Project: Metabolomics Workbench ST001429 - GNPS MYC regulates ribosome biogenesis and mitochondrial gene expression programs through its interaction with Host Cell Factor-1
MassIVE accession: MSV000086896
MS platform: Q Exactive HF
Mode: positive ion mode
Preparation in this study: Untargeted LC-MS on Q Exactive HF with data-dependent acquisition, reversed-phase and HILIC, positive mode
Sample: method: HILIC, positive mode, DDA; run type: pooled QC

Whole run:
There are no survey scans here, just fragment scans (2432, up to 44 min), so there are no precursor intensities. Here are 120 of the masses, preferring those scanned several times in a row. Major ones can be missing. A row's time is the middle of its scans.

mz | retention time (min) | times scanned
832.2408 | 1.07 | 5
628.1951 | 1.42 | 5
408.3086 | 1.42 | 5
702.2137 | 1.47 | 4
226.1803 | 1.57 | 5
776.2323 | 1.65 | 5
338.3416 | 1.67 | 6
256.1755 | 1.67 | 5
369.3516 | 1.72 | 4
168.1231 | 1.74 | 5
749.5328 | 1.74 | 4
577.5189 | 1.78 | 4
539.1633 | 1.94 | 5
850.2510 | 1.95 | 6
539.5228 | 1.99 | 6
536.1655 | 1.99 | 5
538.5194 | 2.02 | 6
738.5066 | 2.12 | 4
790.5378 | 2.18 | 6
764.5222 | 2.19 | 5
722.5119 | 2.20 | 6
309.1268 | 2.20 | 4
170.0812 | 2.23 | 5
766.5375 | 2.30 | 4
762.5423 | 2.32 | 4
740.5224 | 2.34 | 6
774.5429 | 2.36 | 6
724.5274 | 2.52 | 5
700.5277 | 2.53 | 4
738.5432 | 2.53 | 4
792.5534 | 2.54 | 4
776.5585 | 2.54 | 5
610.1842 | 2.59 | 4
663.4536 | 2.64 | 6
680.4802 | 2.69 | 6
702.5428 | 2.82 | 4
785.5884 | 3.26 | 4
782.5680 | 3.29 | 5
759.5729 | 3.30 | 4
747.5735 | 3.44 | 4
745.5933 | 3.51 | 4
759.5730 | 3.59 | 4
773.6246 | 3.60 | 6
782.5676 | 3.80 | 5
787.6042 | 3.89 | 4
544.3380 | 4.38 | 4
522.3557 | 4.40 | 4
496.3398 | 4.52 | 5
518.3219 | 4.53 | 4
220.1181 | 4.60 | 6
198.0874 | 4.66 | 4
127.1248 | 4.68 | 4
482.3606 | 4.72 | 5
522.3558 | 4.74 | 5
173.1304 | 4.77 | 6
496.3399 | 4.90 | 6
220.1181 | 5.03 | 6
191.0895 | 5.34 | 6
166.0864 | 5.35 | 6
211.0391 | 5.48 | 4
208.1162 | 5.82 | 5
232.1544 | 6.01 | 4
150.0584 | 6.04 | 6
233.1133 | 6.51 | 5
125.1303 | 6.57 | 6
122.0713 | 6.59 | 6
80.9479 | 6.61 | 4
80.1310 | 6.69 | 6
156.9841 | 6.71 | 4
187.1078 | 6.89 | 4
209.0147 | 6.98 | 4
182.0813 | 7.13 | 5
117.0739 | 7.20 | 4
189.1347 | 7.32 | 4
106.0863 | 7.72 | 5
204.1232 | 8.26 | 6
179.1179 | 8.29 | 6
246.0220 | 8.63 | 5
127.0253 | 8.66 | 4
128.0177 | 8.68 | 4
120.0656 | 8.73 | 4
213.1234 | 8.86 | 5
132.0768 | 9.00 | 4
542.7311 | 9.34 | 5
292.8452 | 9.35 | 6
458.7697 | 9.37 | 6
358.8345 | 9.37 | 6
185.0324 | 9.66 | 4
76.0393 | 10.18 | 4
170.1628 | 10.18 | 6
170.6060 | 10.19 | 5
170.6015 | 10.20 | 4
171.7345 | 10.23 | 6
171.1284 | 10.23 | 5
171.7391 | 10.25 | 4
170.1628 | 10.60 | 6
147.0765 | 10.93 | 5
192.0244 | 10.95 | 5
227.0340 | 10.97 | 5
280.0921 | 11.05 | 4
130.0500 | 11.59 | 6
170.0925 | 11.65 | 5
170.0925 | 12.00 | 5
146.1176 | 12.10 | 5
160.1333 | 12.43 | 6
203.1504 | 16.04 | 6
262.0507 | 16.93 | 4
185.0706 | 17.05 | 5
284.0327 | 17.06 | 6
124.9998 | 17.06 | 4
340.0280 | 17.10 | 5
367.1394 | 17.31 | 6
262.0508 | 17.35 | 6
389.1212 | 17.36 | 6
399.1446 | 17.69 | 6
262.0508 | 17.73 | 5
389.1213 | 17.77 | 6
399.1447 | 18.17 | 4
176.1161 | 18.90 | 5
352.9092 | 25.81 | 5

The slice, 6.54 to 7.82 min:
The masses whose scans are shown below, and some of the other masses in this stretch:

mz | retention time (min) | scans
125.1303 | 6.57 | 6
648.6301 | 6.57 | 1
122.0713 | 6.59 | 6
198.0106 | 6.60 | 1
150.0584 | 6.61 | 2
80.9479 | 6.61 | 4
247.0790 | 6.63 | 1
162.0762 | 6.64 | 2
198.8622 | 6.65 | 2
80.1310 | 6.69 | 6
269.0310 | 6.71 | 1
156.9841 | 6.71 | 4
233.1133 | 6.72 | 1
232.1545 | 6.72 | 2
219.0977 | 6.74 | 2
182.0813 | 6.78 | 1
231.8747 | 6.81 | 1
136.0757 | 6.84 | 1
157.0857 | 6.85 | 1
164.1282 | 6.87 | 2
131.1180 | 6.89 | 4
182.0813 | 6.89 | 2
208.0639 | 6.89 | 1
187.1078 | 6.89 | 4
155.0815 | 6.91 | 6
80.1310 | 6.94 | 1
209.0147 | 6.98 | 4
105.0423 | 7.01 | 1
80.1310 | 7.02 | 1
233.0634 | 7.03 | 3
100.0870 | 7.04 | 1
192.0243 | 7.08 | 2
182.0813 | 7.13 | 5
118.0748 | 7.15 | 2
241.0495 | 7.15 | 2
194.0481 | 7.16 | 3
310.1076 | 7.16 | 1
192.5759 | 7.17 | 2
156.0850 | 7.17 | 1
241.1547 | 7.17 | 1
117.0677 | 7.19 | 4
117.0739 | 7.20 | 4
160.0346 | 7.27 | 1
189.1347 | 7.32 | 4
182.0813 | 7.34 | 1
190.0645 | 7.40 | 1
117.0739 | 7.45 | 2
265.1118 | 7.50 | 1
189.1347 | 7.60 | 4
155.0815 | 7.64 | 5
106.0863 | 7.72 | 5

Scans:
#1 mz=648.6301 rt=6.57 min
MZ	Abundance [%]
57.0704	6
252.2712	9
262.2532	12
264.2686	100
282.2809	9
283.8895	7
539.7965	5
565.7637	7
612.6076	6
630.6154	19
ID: Fragments are those of a ceramide. Mass fits Cer 18:1;O2/24:1, C42H81NO3, as [M+H]+.
Peak formulas, by exact mass: 57.0704 C4H9+; 262.2532 C18H32N+; 264.2686 C18H34N+; 612.6076 C42H78NO+

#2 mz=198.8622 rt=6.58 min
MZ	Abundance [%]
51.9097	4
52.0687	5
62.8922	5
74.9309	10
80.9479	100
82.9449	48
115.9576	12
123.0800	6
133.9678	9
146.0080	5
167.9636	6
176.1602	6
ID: Likely inorganic or metal-containing ion. (p = 0.80)

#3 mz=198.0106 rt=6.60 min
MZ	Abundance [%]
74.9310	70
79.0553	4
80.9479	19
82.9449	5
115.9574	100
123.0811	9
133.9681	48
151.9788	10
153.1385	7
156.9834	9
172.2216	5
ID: Likely inorganic or metal-containing ion. (p = 0.80)

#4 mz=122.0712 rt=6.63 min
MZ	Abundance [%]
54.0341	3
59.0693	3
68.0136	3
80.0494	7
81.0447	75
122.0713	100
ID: Composition C6H8N3+; not identified further. (p = 1.00).
Peak formulas, by exact mass: 54.0341 C3H4N+; 80.0494 C5H6N+; 81.0447 C4H5N2+; 122.0713 precursor

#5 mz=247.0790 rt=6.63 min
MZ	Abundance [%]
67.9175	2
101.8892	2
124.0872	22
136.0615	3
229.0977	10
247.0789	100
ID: Fragments with one fitting formula: 124.0872 C6H10N3+.

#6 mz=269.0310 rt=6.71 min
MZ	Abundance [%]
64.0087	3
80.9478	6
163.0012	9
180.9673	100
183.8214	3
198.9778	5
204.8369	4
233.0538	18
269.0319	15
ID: Likely inorganic or metal-containing ion. (p = 0.65)

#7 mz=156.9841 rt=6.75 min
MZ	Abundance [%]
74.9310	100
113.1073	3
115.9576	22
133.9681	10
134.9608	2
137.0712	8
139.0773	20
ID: Likely inorganic or metal-containing ion. This scan alone may not settle the call. (p = 0.78)

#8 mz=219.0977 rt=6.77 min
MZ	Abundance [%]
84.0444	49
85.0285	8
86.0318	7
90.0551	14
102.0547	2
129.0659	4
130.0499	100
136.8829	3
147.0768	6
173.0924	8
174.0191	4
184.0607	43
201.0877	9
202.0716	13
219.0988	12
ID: C8H15N2O5+; most likely C8H14N2O5 as [M+H]+. No structure assigned. (p = 0.97). Likely class: Carboxylic acids and derivatives.
Structure candidates for C8H14N2O5 [M+H]+, most likely first: 0.49 N-lactoylglutamine, CC(O)C(=O)NC(CCC(N)=O)C(=O)O; 0.51 something else
Peak formulas, by exact mass: 84.0444 C4H6NO+; 85.0285 C4H5O2+; 90.0551 C3H8NO2+; 129.0659 C5H9N2O2+; 130.0499 C5H8NO3+; 147.0768 C5H11N2O3+; 173.0924 C7H13N2O3+; 184.0607 C8H10NO4+; 201.0877 C8H13N2O4+; 202.0716 C8H12NO5+; 219.0988 precursor

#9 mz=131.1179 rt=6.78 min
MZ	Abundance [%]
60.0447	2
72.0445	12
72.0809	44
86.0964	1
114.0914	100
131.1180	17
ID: Best structure, with high confidence: N-acetylputrescine, CC(=O)NCCCCN (C6H14N2O, [M+H]+). (p = 1.00). Likely class: Carboximidic acids and derivatives.
Structure candidates for C6H14N2O [M+H]+, most likely first: 1.00 N-acetylputrescine, CC(=O)NCCCCN; 0.00 something else
Peak formulas, by exact mass: 72.0445 C3H6NO+; 72.0809 C4H10N+ from *CCCCN; 114.0914 C6H12NO+; 131.1180 precursor

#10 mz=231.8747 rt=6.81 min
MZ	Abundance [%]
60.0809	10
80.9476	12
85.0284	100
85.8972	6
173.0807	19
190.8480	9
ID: No confident match or formula.

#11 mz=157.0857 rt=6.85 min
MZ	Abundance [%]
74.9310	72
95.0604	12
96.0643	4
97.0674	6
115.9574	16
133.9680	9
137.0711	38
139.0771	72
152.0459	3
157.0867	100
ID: Fragments with one fitting formula: 95.0604 C5H7N2+.

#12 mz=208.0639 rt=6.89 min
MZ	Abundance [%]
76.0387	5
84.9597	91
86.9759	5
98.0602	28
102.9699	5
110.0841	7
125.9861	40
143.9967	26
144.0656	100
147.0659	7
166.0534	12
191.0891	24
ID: C7H14NO4S+; most likely C7H13NO4S as [M+H]+. No structure assigned. (p = 0.91). Likely class: Carboxylic acids and derivatives.
Structure candidates for C7H13NO4S [M+H]+, most likely first: 0.43 N-Acetylmethionine sulfoxide, CC(=O)NC(CCS(C)=O)C(=O)O; 0.57 something else
Peak formulas, by exact mass: 76.0387 C2H6NO2+; 98.0602 C5H8NO+; 125.9861 CH4NO4S+; 144.0656 C6H10NO3+; 147.0659 C6H11O4+; 166.0534 C5H12NO3S+

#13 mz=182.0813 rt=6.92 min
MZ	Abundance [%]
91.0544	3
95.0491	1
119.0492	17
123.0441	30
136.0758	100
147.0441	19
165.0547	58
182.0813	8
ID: C9H11NO3, seen as [M+H]+. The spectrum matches Tyrosine, NC(Cc1ccc(O)cc1)C(=O)O (MSI level 2). Stereochemistry is not determined. Compound class: Carboxylic acids and derivatives.
Peak formulas, by exact mass: 91.0544 C7H7+; 95.0491 C6H7O+; 119.0492 C8H7O+; 123.0441 C7H7O2+; 136.0758 C8H10NO+; 147.0441 C9H7O2+; 165.0547 C9H9O3+; 182.0813 precursor

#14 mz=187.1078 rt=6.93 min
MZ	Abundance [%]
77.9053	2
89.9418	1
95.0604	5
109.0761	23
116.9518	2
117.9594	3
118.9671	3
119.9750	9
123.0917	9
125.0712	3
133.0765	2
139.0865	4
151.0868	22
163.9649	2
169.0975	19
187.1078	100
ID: C8H15N2O3+; most likely C8H14N2O3 as [M+H]+. No structure assigned. (p = 0.90). Likely class: Azoles.
Peak formulas, by exact mass: 95.0604 C5H7N2+; 109.0761 C6H9N2+; 123.0917 C7H11N2+; 125.0712 C6H9N2O+; 133.0765 C8H9N2+; 139.0865 C7H11N2O+; 151.0868 C8H11N2O+; 169.0975 C8H13N2O2+; 187.1078 precursor

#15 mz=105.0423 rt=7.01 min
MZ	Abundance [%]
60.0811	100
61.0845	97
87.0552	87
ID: Composition C4H6N2Na+; not identified further. Another ion of the same compound would help confirm this.

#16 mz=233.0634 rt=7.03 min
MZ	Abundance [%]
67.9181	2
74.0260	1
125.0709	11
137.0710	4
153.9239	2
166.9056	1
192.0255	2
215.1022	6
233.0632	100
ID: Fragments with one fitting formula: 137.0710 C7H9N2O+, 125.0709 C6H9N2O+.

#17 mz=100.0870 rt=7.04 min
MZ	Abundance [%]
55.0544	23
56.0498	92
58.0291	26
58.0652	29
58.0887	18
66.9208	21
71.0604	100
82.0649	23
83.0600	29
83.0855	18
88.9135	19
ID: C4H10N3+; most likely C4H9N3 as [M+H]+. No structure assigned. (p = 0.92).
Peak formulas, by exact mass: 56.0498 C3H6N+; 58.0652 C3H8N+; 71.0604 C3H7N2+; 83.0600 C4H7N2+

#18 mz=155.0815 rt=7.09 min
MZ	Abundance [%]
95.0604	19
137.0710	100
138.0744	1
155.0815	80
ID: C7H11N2O2+; most likely C7H10N2O2 as [M+H]+. No structure assigned. (p = 0.95).
Peak formulas, by exact mass: 95.0604 C5H7N2+; 137.0710 C7H9N2O+; 155.0815 precursor

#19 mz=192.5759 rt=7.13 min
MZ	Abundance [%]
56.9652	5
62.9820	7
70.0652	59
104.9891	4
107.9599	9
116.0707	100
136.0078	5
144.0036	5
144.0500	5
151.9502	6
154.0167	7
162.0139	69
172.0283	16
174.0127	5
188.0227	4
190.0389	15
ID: Not annotated.

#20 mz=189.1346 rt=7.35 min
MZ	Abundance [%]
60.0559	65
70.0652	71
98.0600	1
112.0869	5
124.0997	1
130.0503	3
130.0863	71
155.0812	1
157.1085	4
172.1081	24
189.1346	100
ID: C7H16N4O2, seen as [M+H]+. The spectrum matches Arginine methyl ester, COC(=O)C(N)CCCN=C(N)N (MSI level 2). No standard was run, so an isomer is possible.
Peak formulas, by exact mass: 70.0652 C4H8N+; 112.0869 C5H10N3+; 130.0863 C6H12NO2+ from *CCCC(N)C(=O)OC; 157.1085 C6H13N4O+; 172.1081 C7H14N3O2+; 189.1346 precursor

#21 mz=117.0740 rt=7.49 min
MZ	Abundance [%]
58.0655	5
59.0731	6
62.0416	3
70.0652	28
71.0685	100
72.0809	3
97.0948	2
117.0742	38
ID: Neutral losses: CH2O2 to 71.0685.

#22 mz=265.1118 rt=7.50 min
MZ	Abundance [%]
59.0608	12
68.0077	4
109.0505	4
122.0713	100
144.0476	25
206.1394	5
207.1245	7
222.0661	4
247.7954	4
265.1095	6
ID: Composition C12H17N4OS+; not identified further. (p = 1.00). Likely class: Diazines.
Peak formulas, by exact mass: 59.0608 C2H7N2+; 109.0505 C4H5N4+; 122.0713 C6H8N3+; 144.0476 C6H10NOS+; 207.1245 C10H15N4O+; 265.1095 precursor

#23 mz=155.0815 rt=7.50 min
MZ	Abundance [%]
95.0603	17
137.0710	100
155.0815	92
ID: C7H11N2O2+; most likely C7H10N2O2 as [M+H]+. No structure assigned. (p = 1.00).
Peak formulas, by exact mass: 95.0603 C5H7N2+; 137.0710 C7H9N2O+; 155.0815 precursor

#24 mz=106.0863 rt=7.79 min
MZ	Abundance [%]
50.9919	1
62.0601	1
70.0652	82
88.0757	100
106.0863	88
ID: Best structure, with high confidence: Diethanolamine, OCCNCCO (C4H11NO2, [M+H]+). (p = 0.95). Likely class: Organonitrogen compounds.
Structure candidates for C4H11NO2 [M+H]+, most likely first: 0.95 Diethanolamine, OCCNCCO; 0.05 something else
Peak formulas, by exact mass: 70.0652 C4H8N+; 88.0757 C4H10NO+; 106.0863 precursor

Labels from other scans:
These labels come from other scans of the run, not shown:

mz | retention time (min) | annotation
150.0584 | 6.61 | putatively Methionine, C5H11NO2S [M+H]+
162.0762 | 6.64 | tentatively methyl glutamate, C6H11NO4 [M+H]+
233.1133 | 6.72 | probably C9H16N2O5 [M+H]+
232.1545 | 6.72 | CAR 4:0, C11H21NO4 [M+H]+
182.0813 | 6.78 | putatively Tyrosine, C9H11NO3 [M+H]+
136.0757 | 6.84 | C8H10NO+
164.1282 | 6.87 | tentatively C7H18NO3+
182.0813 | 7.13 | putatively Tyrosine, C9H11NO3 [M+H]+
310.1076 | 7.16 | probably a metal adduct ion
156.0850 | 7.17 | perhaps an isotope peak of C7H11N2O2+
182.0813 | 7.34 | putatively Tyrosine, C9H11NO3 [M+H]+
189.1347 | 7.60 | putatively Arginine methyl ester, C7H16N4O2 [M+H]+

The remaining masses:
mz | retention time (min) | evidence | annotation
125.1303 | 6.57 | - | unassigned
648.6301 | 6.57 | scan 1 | Cer 18:1;O2/24:1, C42H81NO3 [M+H]+
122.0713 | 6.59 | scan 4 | C6H8N3+
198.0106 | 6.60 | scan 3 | probably an inorganic or metal-containing ion
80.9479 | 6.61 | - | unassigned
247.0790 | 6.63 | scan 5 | unassigned
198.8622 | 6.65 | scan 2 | probably an inorganic or metal-containing ion
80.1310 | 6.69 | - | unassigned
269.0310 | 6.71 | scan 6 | probably an inorganic or metal-containing ion
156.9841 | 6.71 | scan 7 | probably an inorganic or metal-containing ion
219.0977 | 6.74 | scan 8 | probably C8H14N2O5 [M+H]+
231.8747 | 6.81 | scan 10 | unassigned
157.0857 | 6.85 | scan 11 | unassigned
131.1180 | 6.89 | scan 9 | N-acetylputrescine, C6H14N2O [M+H]+
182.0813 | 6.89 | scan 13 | putatively Tyrosine, C9H11NO3 [M+H]+
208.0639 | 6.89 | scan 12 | probably C7H13NO4S [M+H]+
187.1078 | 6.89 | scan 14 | probably C8H14N2O3 [M+H]+
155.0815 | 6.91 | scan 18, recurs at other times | probably C7H10N2O2 [M+H]+ (perhaps background, or a peak's tail)
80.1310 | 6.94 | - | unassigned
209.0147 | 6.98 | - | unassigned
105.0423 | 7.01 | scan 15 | probably C4H6N2Na+
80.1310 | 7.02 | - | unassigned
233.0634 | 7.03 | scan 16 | unassigned
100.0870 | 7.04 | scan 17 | probably C4H9N3 [M+H]+
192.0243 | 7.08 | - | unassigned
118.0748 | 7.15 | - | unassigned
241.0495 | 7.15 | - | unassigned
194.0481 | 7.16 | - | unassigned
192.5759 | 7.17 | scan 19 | unassigned
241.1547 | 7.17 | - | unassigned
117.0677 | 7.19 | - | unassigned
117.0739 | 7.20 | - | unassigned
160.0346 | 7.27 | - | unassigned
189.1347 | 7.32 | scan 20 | putatively Arginine methyl ester, C7H16N4O2 [M+H]+
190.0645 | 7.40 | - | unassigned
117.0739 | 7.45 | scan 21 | unassigned
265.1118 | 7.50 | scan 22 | C12H17N4OS+
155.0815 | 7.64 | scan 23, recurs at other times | probably C7H10N2O2 [M+H]+ (perhaps background, or a peak's tail)
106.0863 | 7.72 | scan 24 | Diethanolamine, C4H11NO2 [M+H]+, usually a lab contaminant